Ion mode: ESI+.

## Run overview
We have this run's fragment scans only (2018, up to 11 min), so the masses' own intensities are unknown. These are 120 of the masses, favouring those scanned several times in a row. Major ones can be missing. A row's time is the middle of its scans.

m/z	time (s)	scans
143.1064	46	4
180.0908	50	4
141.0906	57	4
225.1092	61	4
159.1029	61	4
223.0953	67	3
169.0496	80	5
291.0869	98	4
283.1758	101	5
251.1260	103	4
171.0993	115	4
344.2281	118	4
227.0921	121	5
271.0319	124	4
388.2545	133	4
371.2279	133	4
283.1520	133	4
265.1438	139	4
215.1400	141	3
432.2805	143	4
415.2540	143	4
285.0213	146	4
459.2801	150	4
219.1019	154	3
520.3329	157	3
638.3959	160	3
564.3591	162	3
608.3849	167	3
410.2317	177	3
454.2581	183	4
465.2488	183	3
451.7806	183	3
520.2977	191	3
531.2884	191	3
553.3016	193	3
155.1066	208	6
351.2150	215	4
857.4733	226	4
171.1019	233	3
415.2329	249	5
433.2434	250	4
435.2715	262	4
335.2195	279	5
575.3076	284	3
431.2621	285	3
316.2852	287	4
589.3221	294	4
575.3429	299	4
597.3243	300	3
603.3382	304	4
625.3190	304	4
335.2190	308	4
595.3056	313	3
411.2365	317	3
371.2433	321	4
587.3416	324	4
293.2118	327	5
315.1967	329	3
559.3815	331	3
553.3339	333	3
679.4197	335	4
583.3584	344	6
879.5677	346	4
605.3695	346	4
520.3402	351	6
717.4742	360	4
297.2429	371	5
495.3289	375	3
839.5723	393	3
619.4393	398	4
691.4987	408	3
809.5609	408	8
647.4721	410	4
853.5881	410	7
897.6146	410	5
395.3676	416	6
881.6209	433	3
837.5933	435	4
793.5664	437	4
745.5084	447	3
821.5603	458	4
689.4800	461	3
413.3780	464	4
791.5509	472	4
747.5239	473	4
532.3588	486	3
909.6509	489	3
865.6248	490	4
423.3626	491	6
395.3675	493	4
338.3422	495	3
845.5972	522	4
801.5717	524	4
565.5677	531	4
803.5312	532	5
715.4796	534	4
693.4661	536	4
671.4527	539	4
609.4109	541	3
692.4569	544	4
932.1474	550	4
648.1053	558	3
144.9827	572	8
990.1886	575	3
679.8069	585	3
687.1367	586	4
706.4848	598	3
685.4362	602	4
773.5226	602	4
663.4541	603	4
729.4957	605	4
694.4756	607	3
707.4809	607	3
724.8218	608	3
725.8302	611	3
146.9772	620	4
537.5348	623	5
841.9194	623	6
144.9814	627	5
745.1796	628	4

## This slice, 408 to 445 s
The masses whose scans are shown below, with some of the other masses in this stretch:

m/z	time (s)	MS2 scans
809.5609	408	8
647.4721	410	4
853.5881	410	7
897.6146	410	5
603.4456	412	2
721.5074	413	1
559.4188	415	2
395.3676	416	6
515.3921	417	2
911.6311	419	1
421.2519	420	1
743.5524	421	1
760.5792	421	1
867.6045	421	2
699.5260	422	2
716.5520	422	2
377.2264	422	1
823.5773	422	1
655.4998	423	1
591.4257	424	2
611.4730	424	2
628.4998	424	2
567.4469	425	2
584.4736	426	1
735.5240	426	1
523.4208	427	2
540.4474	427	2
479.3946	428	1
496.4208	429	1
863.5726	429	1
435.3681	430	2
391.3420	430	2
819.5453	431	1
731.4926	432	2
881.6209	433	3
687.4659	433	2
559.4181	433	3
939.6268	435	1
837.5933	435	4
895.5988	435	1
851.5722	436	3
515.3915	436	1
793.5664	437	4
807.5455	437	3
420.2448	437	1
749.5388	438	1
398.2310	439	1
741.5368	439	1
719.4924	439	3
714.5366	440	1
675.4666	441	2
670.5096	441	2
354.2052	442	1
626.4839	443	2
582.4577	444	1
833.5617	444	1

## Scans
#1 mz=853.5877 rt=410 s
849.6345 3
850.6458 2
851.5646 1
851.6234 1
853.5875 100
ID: Best ion formula, uncertain: C42H86NaO15+. This ion alone may not settle the call.

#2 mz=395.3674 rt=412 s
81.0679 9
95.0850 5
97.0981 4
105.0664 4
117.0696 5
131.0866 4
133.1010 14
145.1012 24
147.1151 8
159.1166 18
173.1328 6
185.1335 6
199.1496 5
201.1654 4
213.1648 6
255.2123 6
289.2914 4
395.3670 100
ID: Composition C29H47+; not identified further. This scan alone may not settle the call.
Peaks: 395.3670: C29H47+ (precursor); 173.1328: C13H17+; 159.1166: C12H15+; 145.1012: C11H13+; 133.1010: C10H13+; 117.0696: C9H9+; 95.0850: C7H11+

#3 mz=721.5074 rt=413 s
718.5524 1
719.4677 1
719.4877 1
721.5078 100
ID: Best ion formula, uncertain: C36H74NaO12+. This ion alone may not settle the call.

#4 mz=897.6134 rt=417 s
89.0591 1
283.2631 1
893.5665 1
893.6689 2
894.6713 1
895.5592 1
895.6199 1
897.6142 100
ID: Best ion formula, uncertain: C44H90NaO16+. This ion alone may not settle the call.

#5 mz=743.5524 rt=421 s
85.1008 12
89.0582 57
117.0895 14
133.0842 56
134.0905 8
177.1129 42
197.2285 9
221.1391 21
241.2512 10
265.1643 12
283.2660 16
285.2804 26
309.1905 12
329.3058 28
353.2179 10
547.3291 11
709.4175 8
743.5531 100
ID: Best ion formula, uncertain: C38H79O13+. This scan alone may not settle the call.

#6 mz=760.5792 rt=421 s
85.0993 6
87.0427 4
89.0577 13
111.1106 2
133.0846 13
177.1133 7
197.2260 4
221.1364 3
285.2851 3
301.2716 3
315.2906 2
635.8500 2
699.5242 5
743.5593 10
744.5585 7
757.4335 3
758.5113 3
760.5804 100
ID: Best ion formula, uncertain: C38H82NO13+. This scan alone may not settle the call.

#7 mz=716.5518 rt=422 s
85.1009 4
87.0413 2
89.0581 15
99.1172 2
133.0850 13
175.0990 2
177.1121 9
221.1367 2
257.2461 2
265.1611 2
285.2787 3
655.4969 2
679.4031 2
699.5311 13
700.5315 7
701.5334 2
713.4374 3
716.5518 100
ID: Best ion formula, uncertain: C36H78NO12+. This scan alone may not settle the call.

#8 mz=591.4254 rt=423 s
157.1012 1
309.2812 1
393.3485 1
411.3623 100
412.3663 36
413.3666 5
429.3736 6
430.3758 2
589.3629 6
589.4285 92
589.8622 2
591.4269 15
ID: C35H59O7+; most likely C35H58O7 as [M+H]+. No structure assigned.

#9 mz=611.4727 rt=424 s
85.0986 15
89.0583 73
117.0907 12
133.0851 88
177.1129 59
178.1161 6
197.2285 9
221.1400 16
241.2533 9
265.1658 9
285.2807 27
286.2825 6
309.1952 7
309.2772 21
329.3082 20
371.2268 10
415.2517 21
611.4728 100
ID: C32H67O10+; most likely C32H66O10 as [M+H]+. No structure assigned. This scan alone may not settle the call.
Peaks: 611.4728: C32H67O10+ (precursor); 415.2517: C18H39O10+; 371.2268: C16H35O9+; 309.2772: C20H37O2+; 241.2533: C16H33O+; 177.1129: C8H17O4+; 133.0851: C6H13O3+; 117.0907: C6H13O2+
Candidates for C32H66O10 [M+H]+, with the chance of each: CCCCCCCCCCCCCCOCCOCCOCCOCCOCCOCCOCCOCCOCCO (0.31); CC(C)(C)OCCCCCCCCCCCCOCCOCCOCCOCCOCCOCCOCCOCCO (0.05); CCCCCCCCCCCCOCCCCOCCOCCOCCOCCOCCOCCOCCOCCO (0.03); not listed (0.61)

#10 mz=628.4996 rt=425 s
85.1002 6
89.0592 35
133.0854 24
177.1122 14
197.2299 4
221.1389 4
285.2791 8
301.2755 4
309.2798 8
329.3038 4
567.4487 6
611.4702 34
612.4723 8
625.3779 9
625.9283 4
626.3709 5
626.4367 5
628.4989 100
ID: Appears at about the same time as scan 9, and together they fit one molecule, C32H66O10, as [M+H]+ there and [M+NH4]+ here. So this ion is probably C32H70NO10+.
Peaks: 628.4989: C32H70NO10+ (precursor); 611.4702: C32H67O10+ loss of NH3; 567.4487: C30H63O9+ loss of C2H7NO; 329.3038: C20H41O3+; 309.2798: C20H37O2+; 301.2755: C21H35N+•; 285.2791: C18H37O2+; 221.1389: C10H21O5+; 177.1122: C8H17O4+; 133.0854: C6H13O3+; 89.0592: C4H9O2+; 85.1002: C6H13+
Candidates for C32H66O10 [M+NH4]+, with the chance of each: CCCCCCCCCCCCCCOCCOCCOCCOCCOCCOCCOCCOCCOCCO (0.38); not listed (0.62)

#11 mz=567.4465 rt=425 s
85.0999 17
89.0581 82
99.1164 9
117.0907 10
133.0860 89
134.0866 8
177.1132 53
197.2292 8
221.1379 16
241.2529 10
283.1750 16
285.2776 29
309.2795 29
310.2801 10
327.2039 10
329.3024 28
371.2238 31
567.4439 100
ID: Best ion formula, uncertain: C30H63O9+. This scan alone may not settle the call.

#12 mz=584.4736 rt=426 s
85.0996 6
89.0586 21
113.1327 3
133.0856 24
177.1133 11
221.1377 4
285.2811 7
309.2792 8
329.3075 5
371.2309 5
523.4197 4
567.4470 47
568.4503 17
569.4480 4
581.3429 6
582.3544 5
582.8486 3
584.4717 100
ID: Tentatively CCCCCCCCCCCCCCOCCOCCOCCOCCOCCOCCOCCOCCO or a related isomer (C30H62O9, [M+NH4]+). This scan alone may not settle the call.
Peaks: 584.4717: C30H66NO9+ (precursor); 567.4470: C30H63O9+ loss of NH3; 523.4197: C28H59O8+ loss of C2H7NO; 309.2792: C20H37O2+; 221.1377: C10H21O5+; 133.0856: C6H13O3+; 113.1327: C8H17+

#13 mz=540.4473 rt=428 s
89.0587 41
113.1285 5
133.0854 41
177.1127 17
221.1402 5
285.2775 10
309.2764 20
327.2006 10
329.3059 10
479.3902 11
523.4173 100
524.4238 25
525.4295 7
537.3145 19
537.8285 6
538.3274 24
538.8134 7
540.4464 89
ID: Best ion formula, uncertain: C28H62NO8+. This scan alone may not settle the call.

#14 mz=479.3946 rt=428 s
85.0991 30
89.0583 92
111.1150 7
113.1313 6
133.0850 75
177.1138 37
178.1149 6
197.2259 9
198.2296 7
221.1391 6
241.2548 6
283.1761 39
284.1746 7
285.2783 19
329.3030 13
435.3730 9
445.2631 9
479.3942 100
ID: Best ion formula, uncertain: C26H55O7+. This scan alone may not settle the call.

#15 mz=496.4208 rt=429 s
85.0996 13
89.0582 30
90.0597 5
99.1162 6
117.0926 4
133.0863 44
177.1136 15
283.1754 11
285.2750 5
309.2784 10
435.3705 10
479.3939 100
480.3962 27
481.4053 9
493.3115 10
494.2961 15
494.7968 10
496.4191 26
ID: Best ion formula, uncertain: C26H58NO7+. This scan alone may not settle the call.
Peaks: 496.4191: C26H58NO7+ (precursor); 479.3939: C26H55O7+ loss of NH3; 283.1754: C12H27O7+; 99.1162: C7H15+
Candidates for C26H54O7 [M+NH4]+, with the chance of each: 3,6,9,12,15,18-Hexaoxadotriacontan-1-ol, CCCCCCCCCCCCCCOCCOCCOCCOCCOCCOCCO (0.24); not listed (0.76)

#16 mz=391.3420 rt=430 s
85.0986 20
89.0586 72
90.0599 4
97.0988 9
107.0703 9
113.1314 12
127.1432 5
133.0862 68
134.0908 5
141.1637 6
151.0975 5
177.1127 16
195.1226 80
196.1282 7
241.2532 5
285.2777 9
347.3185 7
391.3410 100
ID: C22H47O5+; most likely C22H46O5 as [M+H]+. No structure assigned. This scan alone may not settle the call.
Peaks: 391.3410: C22H47O5+ (precursor); 285.2777: C18H37O2+; 241.2532: C16H33O+; 195.1226: C8H19O5+; 141.1637: C10H21+; 113.1314: C8H17+; 107.0703: C4H11O3+
Candidates for C22H46O5 [M+H]+, with the chance of each: 2-[2-[2-(2-tetradecoxyethoxy)ethoxy]ethoxy]ethanol, CCCCCCCCCCCCCCOCCOCCOCCOCCO (0.27); 2-[2-[2-(2-tetradecan-6-yloxyethoxy)ethoxy]ethoxy]ethanol, CCCCCCCCC(CCCCC)OCCOCCOCCOCCO (0.05); 1-[2-[2-[2-(2-hexoxyethoxy)ethoxy]ethoxy]ethoxy]octane, CCCCCCCCOCCOCCOCCOCCOCCCCCC (0.05); 1-[2-[2-[2-(2-heptoxyethoxy)ethoxy]ethoxy]ethoxy]heptane, CCCCCCCOCCOCCOCCOCCOCCCCCCC (0.04); 2-[2-[2-(2-tetradecan-4-yloxyethoxy)ethoxy]ethoxy]ethanol, CCCCCCCCCCC(CCC)OCCOCCOCCOCCO (0.03); not listed (0.56)

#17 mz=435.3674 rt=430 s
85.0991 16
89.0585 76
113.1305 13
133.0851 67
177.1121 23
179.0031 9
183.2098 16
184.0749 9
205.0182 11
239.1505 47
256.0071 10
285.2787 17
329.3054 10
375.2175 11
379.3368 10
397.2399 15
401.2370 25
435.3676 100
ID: C24H51O6+; most likely C24H50O6 as [M+H]+. No structure assigned.

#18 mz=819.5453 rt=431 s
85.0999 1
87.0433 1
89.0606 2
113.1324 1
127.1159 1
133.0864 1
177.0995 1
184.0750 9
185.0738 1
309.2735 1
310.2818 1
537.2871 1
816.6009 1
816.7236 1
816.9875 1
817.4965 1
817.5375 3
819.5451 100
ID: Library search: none. No confident formula. Small ions: 133.0864 C6H13O3+, 113.1324 C8H17+, 87.0433 C4H7O2+.

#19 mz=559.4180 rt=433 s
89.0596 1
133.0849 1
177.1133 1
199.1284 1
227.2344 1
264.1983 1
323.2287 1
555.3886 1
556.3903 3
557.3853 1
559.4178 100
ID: Best ion formula, uncertain: C29H60NaO8+. This scan alone may not settle the call.

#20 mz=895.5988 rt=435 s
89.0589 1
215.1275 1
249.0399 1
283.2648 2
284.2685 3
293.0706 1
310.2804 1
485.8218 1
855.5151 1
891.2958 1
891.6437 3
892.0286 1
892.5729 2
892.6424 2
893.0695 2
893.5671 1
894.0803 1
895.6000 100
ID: Best ion formula, uncertain: C44H88NaO16+. This ion alone may not settle the call.

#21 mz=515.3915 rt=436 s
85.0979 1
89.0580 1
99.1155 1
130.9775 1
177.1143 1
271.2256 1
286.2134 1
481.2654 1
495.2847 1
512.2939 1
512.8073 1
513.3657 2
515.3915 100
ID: Best ion formula, uncertain: C27H56NaO7+. This scan alone may not settle the call.

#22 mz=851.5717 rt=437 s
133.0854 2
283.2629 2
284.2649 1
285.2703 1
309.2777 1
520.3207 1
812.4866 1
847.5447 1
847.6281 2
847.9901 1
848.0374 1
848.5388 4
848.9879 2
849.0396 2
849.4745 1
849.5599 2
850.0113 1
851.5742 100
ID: Best ion formula, uncertain: C42H84NaO15+. This ion alone may not settle the call.

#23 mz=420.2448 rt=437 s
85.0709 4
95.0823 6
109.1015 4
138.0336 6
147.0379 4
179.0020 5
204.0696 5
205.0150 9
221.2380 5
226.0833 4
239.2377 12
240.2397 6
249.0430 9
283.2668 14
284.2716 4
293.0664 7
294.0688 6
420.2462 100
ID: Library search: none. No confident formula. Small ions: 109.1015 C8H13+.

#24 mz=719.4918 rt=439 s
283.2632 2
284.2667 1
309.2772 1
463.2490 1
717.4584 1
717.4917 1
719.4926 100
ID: C36H72NaO12+; most likely C36H72O12 as [M+Na]+. No structure assigned. This scan alone may not settle the call.
Peaks: 719.4926: C36H72NaO12+ (precursor); 463.2490: C20H40NaO10+; 283.2632: C18H35O2+
Candidates for C36H72O12 [M+Na]+, with the chance of each: CCCCCCCCCCCCCCCC(=O)OCCOCCOCCOCCOCCOCCOCCOCCOCCOCCO (0.38); not listed (0.62)

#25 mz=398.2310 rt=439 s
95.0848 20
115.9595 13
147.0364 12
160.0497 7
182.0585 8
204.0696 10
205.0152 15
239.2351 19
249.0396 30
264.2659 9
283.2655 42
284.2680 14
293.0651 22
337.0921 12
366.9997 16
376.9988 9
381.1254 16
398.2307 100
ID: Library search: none. No confident formula. Small ions: 160.0497 C8H6N3O+, 95.0848 C7H11+.

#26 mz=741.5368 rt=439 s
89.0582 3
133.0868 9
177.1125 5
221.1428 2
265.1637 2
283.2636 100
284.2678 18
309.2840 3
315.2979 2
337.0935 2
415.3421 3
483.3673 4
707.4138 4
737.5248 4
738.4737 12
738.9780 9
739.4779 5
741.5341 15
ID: Tentatively CCCCCCCCCCCCCCCC(=O)OCCOCCOCCOCCOCCOCCOCCOCCOCCOCCOCCO or a related isomer (C38H76O13, [M+H]+). This scan alone may not settle the call.
Peaks: 741.5341: C38H77O13+ (precursor); 283.2636: C18H35O2+; 177.1125: C8H17O4+; 133.0868: C6H13O3+

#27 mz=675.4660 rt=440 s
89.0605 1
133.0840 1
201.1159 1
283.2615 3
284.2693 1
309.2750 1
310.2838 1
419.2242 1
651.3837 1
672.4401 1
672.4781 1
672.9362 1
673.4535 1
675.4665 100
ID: Best ion formula, uncertain: C34H68NaO11+. This scan alone may not settle the call.

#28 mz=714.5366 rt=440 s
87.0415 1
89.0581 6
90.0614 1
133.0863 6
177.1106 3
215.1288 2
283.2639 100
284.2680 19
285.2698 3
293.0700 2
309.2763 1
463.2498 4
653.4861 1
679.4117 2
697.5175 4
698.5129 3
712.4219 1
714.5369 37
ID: Comes out with scan 24, and together they fit one molecule, C36H72O12, as [M+Na]+ there and [M+NH4]+ here. The ion is then C36H76NO12+.
Peaks: 714.5369: C36H76NO12+ (precursor); 283.2639: C18H35O2+; 133.0863: C6H13O3+

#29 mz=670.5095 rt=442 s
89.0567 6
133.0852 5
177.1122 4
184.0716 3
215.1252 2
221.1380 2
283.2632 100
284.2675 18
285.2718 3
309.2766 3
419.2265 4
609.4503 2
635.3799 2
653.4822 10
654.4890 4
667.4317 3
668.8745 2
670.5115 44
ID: Best ion formula, uncertain: C34H72NO11+. This ion alone may not settle the call.
Peaks: 670.5115: C34H72NO11+ (precursor); 653.4822: C34H69O11+ loss of NH3; 283.2632: C18H35O2+; 177.1122: C8H17O4+; 133.0852: C6H13O3+

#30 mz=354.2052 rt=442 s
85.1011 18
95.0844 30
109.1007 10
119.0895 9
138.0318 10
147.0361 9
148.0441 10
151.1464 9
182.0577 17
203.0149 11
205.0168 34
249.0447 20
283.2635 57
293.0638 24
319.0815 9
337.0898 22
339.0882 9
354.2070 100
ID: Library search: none. No confident formula. Small ions: 109.1007 C8H13+, 85.1011 C6H13+.

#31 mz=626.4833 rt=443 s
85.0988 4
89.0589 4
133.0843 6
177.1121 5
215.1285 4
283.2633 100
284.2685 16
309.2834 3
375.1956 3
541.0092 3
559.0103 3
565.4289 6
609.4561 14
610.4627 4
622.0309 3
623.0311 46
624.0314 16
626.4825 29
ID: Tentatively CCCCCCCCCCCCCCCC(=O)OCCOCCOCCOCCOCCOCCOCCOCCO or a related isomer (C32H64O10, [M+NH4]+). Class: Fatty Acyls.
Peaks: 626.4825: C32H68NO10+ (precursor); 609.4561: C32H65O10+ loss of NH3; 565.4289: C30H61O9+ loss of C2H7NO; 283.2633: C18H35O2+; 215.1285: C11H19O4+; 177.1121: C8H17O4+; 89.0589: C4H9O2+

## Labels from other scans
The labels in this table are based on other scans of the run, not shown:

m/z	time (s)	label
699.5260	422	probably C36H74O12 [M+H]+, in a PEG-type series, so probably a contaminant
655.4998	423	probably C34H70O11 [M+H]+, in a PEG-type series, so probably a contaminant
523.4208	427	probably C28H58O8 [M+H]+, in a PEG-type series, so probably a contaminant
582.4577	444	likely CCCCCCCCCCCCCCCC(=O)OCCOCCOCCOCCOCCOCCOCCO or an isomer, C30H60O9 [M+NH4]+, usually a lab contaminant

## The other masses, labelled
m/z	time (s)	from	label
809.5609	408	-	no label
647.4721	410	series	likely a PEG-type polymer or detergent, one of a series with steps of C2H4O
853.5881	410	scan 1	tentatively C42H86NaO15+
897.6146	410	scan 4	tentatively C44H90NaO16+
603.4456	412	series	likely a PEG-type polymer or detergent, one of a series with steps of C2H4O
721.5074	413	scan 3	tentatively C36H74NaO12+
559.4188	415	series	likely a PEG-type polymer or detergent, one of a series with steps of C2H4O
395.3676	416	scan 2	probably C29H47+
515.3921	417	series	likely a PEG-type polymer or detergent, one of a series with steps of C2H4O
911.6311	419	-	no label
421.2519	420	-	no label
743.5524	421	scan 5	tentatively C38H79O13+, in a PEG-type series, so probably a contaminant
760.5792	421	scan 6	tentatively C38H82NO13+
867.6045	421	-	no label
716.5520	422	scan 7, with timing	probably [M+NH4]+ of the molecule that gives 699.5260 (C36H74O12), in a PEG-type series, so probably a contaminant
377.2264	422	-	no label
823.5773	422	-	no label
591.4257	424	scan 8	probably C35H58O7 [M+H]+
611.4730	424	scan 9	probably C32H66O10 [M+H]+, in a PEG-type series, so probably a contaminant
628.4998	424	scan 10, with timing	probably [M+NH4]+ of the molecule that gives 611.4730 (C32H66O10), in a PEG-type series, so probably a contaminant
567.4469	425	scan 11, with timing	probably [M+H]+ of the molecule that gives 584.4736 (tentatively CCCCCCCCCCCCCCOCCOCCOCCOCCOCCOCCOCCOCCO or an isomer), usually a lab contaminant
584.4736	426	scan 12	tentatively CCCCCCCCCCCCCCOCCOCCOCCOCCOCCOCCOCCOCCO or an isomer, C30H62O9 [M+NH4]+, usually a lab contaminant
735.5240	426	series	likely a PEG-type polymer or detergent, one of a series with steps of C2H4O
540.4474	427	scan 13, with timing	probably [M+NH4]+ of the molecule that gives 523.4208 (C28H58O8), in a PEG-type series, so probably a contaminant
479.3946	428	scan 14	tentatively C26H55O7+, in a PEG-type series, so probably a contaminant
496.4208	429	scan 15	tentatively C26H58NO7+
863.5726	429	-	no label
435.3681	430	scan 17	probably C24H50O6 [M+H]+, in a PEG-type series, so probably a contaminant
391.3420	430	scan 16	probably C22H46O5 [M+H]+, in a PEG-type series, so probably a contaminant
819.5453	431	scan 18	no label
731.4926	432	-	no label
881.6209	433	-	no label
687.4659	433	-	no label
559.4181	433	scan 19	tentatively C29H60NaO8+, in a PEG-type series, so probably a contaminant
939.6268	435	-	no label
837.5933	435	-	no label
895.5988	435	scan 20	tentatively C44H88NaO16+
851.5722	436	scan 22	tentatively C42H84NaO15+
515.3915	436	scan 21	tentatively C27H56NaO7+, in a PEG-type series, so probably a contaminant
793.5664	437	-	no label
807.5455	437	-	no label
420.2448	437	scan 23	no label
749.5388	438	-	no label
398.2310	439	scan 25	no label
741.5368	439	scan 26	tentatively CCCCCCCCCCCCCCCC(=O)OCCOCCOCCOCCOCCOCCOCCOCCOCCOCCOCCO or an isomer, C38H76O13 [M+H]+, usually a lab contaminant
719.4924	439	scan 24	probably C36H72O12 [M+Na]+
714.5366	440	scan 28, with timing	probably [M+NH4]+ of the molecule that gives 719.4924 (C36H72O12)
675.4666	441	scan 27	tentatively C34H68NaO11+
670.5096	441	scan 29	tentatively C34H72NO11+
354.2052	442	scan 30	no label
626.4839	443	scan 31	tentatively CCCCCCCCCCCCCCCC(=O)OCCOCCOCCOCCOCCOCCOCCOCCO or an isomer, C32H64O10 [M+NH4]+, usually a lab contaminant
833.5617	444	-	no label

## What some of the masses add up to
- At 422 s, 2 masses probably come from one molecule, C36H74O12, in a PEG-type series, so probably a contaminant: 699.5260 [M+H]+ and 716.5520 [M+NH4]+.
- At 424 s, 2 masses probably come from one molecule, C32H66O10, in a PEG-type series, so probably a contaminant: 611.4730 [M+H]+ and 628.4998 [M+NH4]+.
- At 426 s, 2 masses probably come from one molecule, tentatively CCCCCCCCCCCCCCOCCOCCOCCOCCOCCOCCOCCOCCO or an isomer (C30H62O9), usually a lab contaminant: 584.4736 [M+NH4]+ and 567.4469 [M+H]+.
- At 427 s, 2 masses probably come from one molecule, C28H58O8, in a PEG-type series, so probably a contaminant: 523.4208 [M+H]+ and 540.4474 [M+NH4]+.
- At 439 s, 2 masses probably come from one molecule, C36H72O12: 719.4924 [M+Na]+ and 714.5366 [M+NH4]+.